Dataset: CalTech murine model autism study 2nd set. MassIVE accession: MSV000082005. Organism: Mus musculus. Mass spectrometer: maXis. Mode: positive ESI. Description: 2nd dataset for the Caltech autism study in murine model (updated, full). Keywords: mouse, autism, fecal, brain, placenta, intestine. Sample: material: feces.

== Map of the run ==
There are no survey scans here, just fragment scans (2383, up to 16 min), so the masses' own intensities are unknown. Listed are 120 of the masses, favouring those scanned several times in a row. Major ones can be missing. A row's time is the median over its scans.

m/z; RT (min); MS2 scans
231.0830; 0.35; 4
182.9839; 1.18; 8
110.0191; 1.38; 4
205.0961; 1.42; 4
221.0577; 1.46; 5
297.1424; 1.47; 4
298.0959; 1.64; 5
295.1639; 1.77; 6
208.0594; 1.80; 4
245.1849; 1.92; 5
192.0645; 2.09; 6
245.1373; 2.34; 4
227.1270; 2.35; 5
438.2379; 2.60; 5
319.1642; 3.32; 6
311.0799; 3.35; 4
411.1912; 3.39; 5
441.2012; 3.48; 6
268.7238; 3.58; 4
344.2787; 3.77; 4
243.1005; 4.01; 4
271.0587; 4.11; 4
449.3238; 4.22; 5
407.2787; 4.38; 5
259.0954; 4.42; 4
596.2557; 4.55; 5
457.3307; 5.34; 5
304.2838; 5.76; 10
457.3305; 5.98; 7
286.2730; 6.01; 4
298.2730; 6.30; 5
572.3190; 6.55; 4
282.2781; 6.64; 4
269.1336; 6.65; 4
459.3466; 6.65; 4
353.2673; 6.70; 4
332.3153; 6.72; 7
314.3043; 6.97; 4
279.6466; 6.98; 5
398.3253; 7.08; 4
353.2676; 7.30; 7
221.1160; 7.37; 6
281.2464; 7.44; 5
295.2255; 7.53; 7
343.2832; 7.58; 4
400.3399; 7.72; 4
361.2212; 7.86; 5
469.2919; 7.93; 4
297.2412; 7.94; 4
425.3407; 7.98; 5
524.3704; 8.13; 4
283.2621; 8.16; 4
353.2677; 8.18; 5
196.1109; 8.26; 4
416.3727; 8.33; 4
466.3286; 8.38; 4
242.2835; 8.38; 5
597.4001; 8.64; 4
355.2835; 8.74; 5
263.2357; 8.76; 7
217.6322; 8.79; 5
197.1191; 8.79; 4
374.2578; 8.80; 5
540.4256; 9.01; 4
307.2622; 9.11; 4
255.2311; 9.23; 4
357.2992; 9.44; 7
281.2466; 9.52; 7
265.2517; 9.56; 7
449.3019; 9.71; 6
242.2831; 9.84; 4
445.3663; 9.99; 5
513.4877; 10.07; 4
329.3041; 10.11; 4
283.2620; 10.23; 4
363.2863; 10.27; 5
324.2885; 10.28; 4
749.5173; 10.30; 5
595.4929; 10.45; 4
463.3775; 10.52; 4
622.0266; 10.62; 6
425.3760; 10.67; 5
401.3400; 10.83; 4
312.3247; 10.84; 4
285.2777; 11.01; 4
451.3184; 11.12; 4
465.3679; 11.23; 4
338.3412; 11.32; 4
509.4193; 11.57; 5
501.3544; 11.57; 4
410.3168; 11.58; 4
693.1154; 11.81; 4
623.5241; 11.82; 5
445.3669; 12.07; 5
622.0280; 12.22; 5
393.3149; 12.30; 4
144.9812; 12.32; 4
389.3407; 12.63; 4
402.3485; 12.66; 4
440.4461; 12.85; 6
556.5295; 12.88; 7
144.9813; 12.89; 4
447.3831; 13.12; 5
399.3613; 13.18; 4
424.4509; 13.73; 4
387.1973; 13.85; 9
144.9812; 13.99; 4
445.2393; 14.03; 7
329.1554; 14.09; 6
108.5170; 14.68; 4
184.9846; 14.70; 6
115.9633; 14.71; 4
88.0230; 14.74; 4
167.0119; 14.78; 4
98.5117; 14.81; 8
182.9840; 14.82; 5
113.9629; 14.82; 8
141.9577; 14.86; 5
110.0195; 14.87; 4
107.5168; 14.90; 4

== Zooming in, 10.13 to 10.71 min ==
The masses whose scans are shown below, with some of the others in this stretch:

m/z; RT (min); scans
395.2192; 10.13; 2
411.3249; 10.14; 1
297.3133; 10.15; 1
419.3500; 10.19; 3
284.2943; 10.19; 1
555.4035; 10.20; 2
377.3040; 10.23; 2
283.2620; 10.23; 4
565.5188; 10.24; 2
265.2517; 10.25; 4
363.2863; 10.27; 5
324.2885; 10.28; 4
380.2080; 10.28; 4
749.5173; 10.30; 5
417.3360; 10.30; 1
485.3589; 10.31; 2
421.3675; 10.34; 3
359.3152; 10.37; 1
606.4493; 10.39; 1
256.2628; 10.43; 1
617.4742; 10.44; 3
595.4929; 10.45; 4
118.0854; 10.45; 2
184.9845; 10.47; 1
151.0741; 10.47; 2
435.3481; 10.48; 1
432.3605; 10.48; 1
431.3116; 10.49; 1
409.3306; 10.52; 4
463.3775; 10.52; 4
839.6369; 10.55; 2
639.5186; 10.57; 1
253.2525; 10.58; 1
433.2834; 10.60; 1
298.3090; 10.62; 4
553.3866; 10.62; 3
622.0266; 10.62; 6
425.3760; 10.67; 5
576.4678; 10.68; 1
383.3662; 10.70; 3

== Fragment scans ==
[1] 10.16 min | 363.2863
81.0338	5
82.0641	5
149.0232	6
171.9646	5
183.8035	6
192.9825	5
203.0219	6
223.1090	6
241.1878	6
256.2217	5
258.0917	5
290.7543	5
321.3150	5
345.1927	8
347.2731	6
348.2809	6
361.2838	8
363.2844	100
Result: Composition C21H40NaO3+; not identified further. This ion alone may not settle the call.

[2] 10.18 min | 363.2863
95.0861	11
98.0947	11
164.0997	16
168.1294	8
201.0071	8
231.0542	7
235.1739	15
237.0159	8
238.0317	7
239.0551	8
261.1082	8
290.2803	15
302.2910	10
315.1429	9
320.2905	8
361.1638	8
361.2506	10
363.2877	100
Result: Tentative composition C21H40NaO3+. This ion alone may not settle the call.

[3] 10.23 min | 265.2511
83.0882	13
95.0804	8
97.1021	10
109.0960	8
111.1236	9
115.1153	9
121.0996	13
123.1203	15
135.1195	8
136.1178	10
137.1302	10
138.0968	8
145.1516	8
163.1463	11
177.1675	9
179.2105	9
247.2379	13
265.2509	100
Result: Composition C18H33O+; not identified further.

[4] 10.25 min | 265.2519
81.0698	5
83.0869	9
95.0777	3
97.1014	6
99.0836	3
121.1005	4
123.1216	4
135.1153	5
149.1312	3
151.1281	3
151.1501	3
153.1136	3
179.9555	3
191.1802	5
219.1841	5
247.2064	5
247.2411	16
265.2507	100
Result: Composition C18H33O+; not identified further.

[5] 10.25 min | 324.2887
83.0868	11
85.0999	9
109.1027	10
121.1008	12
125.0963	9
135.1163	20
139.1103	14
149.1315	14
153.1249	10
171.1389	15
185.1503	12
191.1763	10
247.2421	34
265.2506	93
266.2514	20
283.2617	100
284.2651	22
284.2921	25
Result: Tentative composition C20H38NO2+. (p = 0.64).
Assigned peaks:
- 85.0999: C6H13+
- 121.1008: C9H13+
- 125.0963: C8H13O+ loss of C12H25NO
- 135.1163: C10H15+ loss of C10H23NO2
- 139.1103: C9H15O+ loss of C11H23NO
- 149.1315: C11H17+ loss of C9H21NO2
- 247.2421: C18H31+ loss of C2H7NO2
- 265.2506: C18H33O+ loss of C2H5NO
- 283.2617: C18H35O2+ loss of C2H3N

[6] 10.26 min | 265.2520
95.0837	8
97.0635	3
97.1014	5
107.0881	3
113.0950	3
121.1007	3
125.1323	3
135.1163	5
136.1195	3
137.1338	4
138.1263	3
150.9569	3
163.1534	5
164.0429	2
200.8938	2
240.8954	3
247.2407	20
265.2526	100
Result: Composition C18H33O+; not identified further.

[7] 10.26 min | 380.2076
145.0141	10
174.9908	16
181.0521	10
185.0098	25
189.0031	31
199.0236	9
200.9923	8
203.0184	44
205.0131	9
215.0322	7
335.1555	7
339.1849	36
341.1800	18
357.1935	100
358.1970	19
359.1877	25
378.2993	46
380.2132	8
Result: Reads as metal adduct ion. (p = 0.67)

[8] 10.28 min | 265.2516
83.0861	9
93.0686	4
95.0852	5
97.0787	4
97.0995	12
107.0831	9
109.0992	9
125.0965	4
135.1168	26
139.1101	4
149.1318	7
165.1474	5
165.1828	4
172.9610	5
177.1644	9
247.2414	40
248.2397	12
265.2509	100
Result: Composition C18H33O+; not identified further. (p = 1.00).
Assigned peaks:
- 83.0861: C6H11+ loss of C12H22O
- 93.0686: C7H9+ loss of C11H24O
- 95.0852: C7H11+ loss of C11H22O
- 125.0965: C8H13O+ loss of C10H20
- 135.1168: C10H15+ loss of C8H18O
- 139.1101: C9H15O+ loss of C9H18
- 149.1318: C11H17+ loss of C7H16O
- 247.2414: C18H31+ loss of H2O
- 265.2509: C18H33O+ (precursor)

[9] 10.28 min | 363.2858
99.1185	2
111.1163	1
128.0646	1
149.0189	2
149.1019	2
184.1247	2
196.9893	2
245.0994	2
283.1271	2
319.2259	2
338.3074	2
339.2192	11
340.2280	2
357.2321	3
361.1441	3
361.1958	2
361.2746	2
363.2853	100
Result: Composition C21H40NaO3+; not identified further. This ion alone may not settle the call.

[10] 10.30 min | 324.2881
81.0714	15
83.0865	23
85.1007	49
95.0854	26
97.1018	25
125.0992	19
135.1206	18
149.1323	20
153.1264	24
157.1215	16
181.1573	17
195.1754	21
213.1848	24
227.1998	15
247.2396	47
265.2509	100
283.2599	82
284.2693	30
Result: Tentative composition C20H38NO2+. (p = 0.64).
Assigned peaks:
- 85.1007: C6H13+
- 95.0854: C7H11+
- 149.1323: C11H17+ loss of C9H21NO2
- 153.1264: C10H17O+ loss of C10H21NO
- 157.1215: C9H17O2+ loss of C11H21N
- 181.1573: C12H21O+ loss of C8H17NO
- 213.1848: C13H25O2+ loss of C7H13N
- 227.1998: C14H27O2+ loss of C6H11N
- 247.2396: C18H31+ loss of C2H7NO2
- 265.2509: C18H33O+ loss of C2H5NO

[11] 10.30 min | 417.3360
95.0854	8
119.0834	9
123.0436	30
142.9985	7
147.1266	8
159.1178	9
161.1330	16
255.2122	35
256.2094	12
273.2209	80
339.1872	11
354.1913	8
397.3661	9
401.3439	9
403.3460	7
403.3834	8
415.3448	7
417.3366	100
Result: Tentatively Tigogenin, CC1CCC2(OC1)OC1CC3C4CCC5CC(O)CCC5(C)C4CCC3(C)C1C2C or a related isomer (C27H44O3, [M+H]+). (p = 0.55).
Assigned peaks:
- 95.0854: C7H11+
- 123.0436: C7H7O2+
- 273.2209: C19H29O+ loss of C8H16O2
- 417.3366: C27H45O3+ (precursor)
Possible structures for C27H44O3 [M+H]+ (probability):
- Tigogenin, CC1CCC2(OC1)OC1CC3C4CCC5CC(O)CCC5(C)C4CCC3(C)C1C2C: 23%
- CC1=C(CCC(C)CO)OC2CC3C4CCC5CC(O)CCC5(C)C4CCC3(C)C12: 12%
- CC1CCC2(OC1)OC1CC3C4CCC5CCC(O)CC5(C)C4CCC3(C)C1C2C: 11%
- CC1CCC2(OC1)OC1CC3C4CCC5CCCCC5(C)C4CC(O)C3(C)C1C2C: 7%
- other: 47%

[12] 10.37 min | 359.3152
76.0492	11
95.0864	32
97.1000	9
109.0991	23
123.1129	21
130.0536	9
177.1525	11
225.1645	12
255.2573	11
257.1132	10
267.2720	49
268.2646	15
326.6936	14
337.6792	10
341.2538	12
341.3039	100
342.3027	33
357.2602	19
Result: Tentatively the lipid MG 18:0 (C21H42O4, [M+H]+). Some main peaks are unassigned, so the spectrum may be mixed.

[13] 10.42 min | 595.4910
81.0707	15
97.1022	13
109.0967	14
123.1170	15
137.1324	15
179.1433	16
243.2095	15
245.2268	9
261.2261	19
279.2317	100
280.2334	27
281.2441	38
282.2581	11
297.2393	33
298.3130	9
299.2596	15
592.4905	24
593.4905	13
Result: Composition C36H67O6+; not identified further. A better scan would help confirm this. (p = 0.95).
Assigned peaks:
- 123.1170: C9H15+
- 137.1324: C10H17+
- 179.1433: C12H19O+
- 243.2095: C18H27+
- 279.2317: C18H31O2+
- 297.2393: C18H33O3+

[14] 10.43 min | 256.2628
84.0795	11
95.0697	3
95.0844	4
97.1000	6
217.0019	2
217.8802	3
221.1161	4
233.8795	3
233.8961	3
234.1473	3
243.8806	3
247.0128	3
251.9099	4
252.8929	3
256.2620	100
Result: C16H34NO+; most likely C16H33NO as [M+H]+. No structure assigned.

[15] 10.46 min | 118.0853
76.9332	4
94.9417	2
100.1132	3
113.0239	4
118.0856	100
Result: Tentative composition C5H12NO2+.

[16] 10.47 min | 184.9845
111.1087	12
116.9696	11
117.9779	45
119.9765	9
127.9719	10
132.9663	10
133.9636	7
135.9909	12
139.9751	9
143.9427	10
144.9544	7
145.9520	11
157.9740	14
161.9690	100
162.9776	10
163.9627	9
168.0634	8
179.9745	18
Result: Reads as inorganic or metal-containing ion. A better scan would help confirm this. (p = 0.76)

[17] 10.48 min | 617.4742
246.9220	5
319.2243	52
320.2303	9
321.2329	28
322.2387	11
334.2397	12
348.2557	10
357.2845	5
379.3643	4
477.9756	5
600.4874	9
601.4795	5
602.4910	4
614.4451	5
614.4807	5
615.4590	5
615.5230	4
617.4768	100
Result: Tentative composition C36H66NaO6+. A better scan would help confirm this.

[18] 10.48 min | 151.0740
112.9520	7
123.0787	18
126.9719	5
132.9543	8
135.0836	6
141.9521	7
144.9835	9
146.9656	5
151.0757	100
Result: Tentative composition C9H11O2+. A better scan would help confirm this.

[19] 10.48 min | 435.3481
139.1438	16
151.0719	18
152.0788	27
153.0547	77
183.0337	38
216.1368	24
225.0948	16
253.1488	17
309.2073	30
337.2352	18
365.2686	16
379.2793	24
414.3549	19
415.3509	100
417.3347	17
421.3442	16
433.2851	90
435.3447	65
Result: Precursor loses H2O to 417.3347. Low-mass fragments fit 153.0547 C8H9O3+. Formula: undetermined. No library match.

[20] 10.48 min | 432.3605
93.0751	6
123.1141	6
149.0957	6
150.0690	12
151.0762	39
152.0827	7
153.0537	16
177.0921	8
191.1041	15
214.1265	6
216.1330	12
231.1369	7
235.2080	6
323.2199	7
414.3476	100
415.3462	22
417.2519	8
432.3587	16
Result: Precursor loses H2O to 414.3476. Low-mass fragments fit 149.0957 C10H13O+. Formula: undetermined. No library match.

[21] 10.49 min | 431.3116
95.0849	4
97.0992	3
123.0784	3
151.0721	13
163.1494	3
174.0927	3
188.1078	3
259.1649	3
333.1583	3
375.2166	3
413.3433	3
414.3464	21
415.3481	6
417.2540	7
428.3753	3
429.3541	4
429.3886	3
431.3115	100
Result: Tentative composition C25H44NaO4+. This ion alone may not settle the call.

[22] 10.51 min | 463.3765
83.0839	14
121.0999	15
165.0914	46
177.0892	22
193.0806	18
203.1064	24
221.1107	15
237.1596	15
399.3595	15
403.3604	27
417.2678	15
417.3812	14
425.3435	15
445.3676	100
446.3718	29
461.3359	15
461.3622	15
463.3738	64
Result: Composition C29H51O4+; not identified further.

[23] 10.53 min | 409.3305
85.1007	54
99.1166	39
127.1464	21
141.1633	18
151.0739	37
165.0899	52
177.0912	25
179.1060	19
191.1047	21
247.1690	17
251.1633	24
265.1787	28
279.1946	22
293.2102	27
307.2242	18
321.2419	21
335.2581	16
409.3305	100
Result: Tentative composition C25H45O4+. A better scan would help confirm this. (p = 0.84).
Assigned peaks:
- 85.1007: C6H13+
- 99.1166: C7H15+
- 141.1633: C10H21+
- 151.0739: C9H11O2+
- 165.0899: C10H13O2+
- 177.0912: C11H13O2+
- 179.1060: C11H15O2+
- 191.1047: C12H15O2+
- 251.1633: C15H23O3+ loss of C10H22O
- 265.1787: C16H25O3+ loss of C9H20O
- 279.1946: C17H27O3+ loss of C8H18O
- 293.2102: C18H29O3+ loss of C7H16O
- 307.2242: C19H31O3+ loss of C6H14O
- 321.2419: C20H33O3+ loss of C5H12O
- 335.2581: C21H35O3+ loss of C4H10O
- 409.3305: C25H45O4+ (precursor)

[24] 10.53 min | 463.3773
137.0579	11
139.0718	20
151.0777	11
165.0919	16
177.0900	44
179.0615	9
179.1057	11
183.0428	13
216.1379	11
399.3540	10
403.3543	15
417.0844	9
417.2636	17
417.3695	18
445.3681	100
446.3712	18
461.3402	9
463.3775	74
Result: Composition C29H51O4+; not identified further. (p = 0.95).
Assigned peaks:
- 177.0900: C11H13O2+
- 179.1057: C11H15O2+
- 403.3543: C27H47O2+ loss of C2H4O2
- 417.3695: C28H49O2+ loss of CH2O2
- 445.3681: C29H49O3+ loss of H2O
- 463.3775: C29H51O4+ (precursor)

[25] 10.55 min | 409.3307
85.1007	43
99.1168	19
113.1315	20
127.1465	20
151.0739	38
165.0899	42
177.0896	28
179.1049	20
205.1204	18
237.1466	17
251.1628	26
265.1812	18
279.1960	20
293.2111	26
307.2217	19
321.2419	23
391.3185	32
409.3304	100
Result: Tentative composition C25H45O4+. (p = 0.86).
Assigned peaks:
- 85.1007: C6H13+
- 99.1168: C7H15+
- 113.1315: C8H17+
- 127.1465: C9H19+
- 151.0739: C9H11O2+
- 165.0899: C10H13O2+
- 177.0896: C11H13O2+
- 179.1049: C11H15O2+
- 205.1204: C13H17O2+
- 237.1466: C14H21O3+ loss of C11H24O
- 251.1628: C15H23O3+ loss of C10H22O
- 293.2111: C18H29O3+ loss of C7H16O
- 321.2419: C20H33O3+ loss of C5H12O
- 391.3185: C25H43O3+ loss of H2O
- 409.3304: C25H45O4+ (precursor)

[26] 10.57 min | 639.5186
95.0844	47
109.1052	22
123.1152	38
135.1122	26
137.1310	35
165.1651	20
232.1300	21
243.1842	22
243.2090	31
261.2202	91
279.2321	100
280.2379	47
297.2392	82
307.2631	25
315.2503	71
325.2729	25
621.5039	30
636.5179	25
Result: Precursor loses H2O to 621.5039. Low-mass fragments fit 95.0844 C7H11+. Formula: undetermined. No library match.

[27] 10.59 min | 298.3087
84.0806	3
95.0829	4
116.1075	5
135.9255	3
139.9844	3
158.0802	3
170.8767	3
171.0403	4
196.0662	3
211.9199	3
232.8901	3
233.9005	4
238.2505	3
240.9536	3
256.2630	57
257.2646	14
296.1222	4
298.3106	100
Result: C19H40NO+; most likely C19H39NO as [M+H]+. No structure assigned. (p = 0.84).
Assigned peaks:
- 84.0806: C5H10N+
- 238.2505: C16H32N+ loss of C3H8O
- 256.2630: C16H34NO+ loss of C3H6
- 298.3106: C19H40NO+ (precursor)
Possible structures for C19H39NO [M+H]+ (probability):
- Hexadecanoic acid propylamide, CCCCCCCCCCCCCCCC(=O)NCCC: 19%
- Palmitoylisopropylamide, CCCCCCCCCCCCCCCC(=O)NC(C)C: 4%
- other: 77%

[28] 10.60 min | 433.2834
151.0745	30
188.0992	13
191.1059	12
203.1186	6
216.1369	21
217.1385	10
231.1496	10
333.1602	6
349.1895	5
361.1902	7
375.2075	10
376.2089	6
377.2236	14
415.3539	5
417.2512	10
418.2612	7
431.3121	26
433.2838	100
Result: Tentative composition C28H37N2O2+. A better scan would help confirm this.

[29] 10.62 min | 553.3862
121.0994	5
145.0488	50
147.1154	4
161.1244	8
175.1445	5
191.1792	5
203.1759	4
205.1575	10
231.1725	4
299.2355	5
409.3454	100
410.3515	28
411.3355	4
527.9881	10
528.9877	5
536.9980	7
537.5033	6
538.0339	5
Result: Tentative composition C35H53O5+. A better scan would help confirm this. (p = 0.82).
Assigned peaks:
- 145.0488: C6H9O4+
- 147.1154: C11H15+
- 191.1792: C14H23+
- 205.1575: C14H21O+
- 231.1725: C16H23O+
- 299.2355: C21H31O+
- 409.3454: C29H45O+ loss of C6H8O4

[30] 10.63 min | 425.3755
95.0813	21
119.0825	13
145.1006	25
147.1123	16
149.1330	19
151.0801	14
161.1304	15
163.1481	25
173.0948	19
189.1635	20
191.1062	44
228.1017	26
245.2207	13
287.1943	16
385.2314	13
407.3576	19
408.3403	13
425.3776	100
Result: Tentative composition C30H49O+.

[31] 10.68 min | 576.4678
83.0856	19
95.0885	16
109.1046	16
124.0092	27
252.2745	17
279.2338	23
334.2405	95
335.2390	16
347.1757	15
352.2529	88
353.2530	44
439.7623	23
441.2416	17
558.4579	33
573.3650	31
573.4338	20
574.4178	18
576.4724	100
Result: Precursor loses H2O to 558.4579. Low-mass fragments fit 83.0856 C6H11+. Formula: undetermined. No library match.

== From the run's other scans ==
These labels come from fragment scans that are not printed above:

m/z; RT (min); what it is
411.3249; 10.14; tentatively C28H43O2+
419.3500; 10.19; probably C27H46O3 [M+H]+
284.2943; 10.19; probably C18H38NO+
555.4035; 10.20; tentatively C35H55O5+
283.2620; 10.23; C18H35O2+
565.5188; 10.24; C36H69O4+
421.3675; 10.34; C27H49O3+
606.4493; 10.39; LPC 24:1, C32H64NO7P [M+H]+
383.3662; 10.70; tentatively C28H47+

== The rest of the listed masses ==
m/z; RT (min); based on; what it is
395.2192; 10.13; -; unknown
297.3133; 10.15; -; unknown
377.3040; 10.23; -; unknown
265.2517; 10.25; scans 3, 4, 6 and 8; probably C18H33O+
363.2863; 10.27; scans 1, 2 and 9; probably C21H40NaO3+
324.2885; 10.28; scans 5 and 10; tentatively C20H38NO2+
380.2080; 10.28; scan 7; probably a metal adduct ion
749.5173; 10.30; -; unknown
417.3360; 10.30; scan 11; tentatively Tigogenin or an isomer, C27H44O3 [M+H]+
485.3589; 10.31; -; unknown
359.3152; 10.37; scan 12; tentatively MG 18:0, C21H42O4 [M+H]+ (the spectrum may be mixed)
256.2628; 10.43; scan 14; probably C16H33NO [M+H]+
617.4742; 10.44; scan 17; tentatively C36H66NaO6+
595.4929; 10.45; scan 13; probably C36H67O6+
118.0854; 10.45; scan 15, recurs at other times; tentatively C5H12NO2+ (perhaps background, or a peak's tail)
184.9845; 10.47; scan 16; probably an inorganic or metal-containing ion
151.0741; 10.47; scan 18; tentatively C9H11O2+
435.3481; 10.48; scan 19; unknown
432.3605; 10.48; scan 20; unknown
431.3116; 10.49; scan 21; tentatively C25H44NaO4+
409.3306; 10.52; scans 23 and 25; tentatively C25H45O4+
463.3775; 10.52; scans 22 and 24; probably C29H51O4+
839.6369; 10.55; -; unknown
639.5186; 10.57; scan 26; unknown
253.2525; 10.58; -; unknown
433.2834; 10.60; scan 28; tentatively C28H37N2O2+
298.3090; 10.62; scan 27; probably C19H39NO [M+H]+
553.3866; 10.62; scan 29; tentatively C35H53O5+
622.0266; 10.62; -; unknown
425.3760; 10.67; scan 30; tentatively C30H49O+
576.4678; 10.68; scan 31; unknown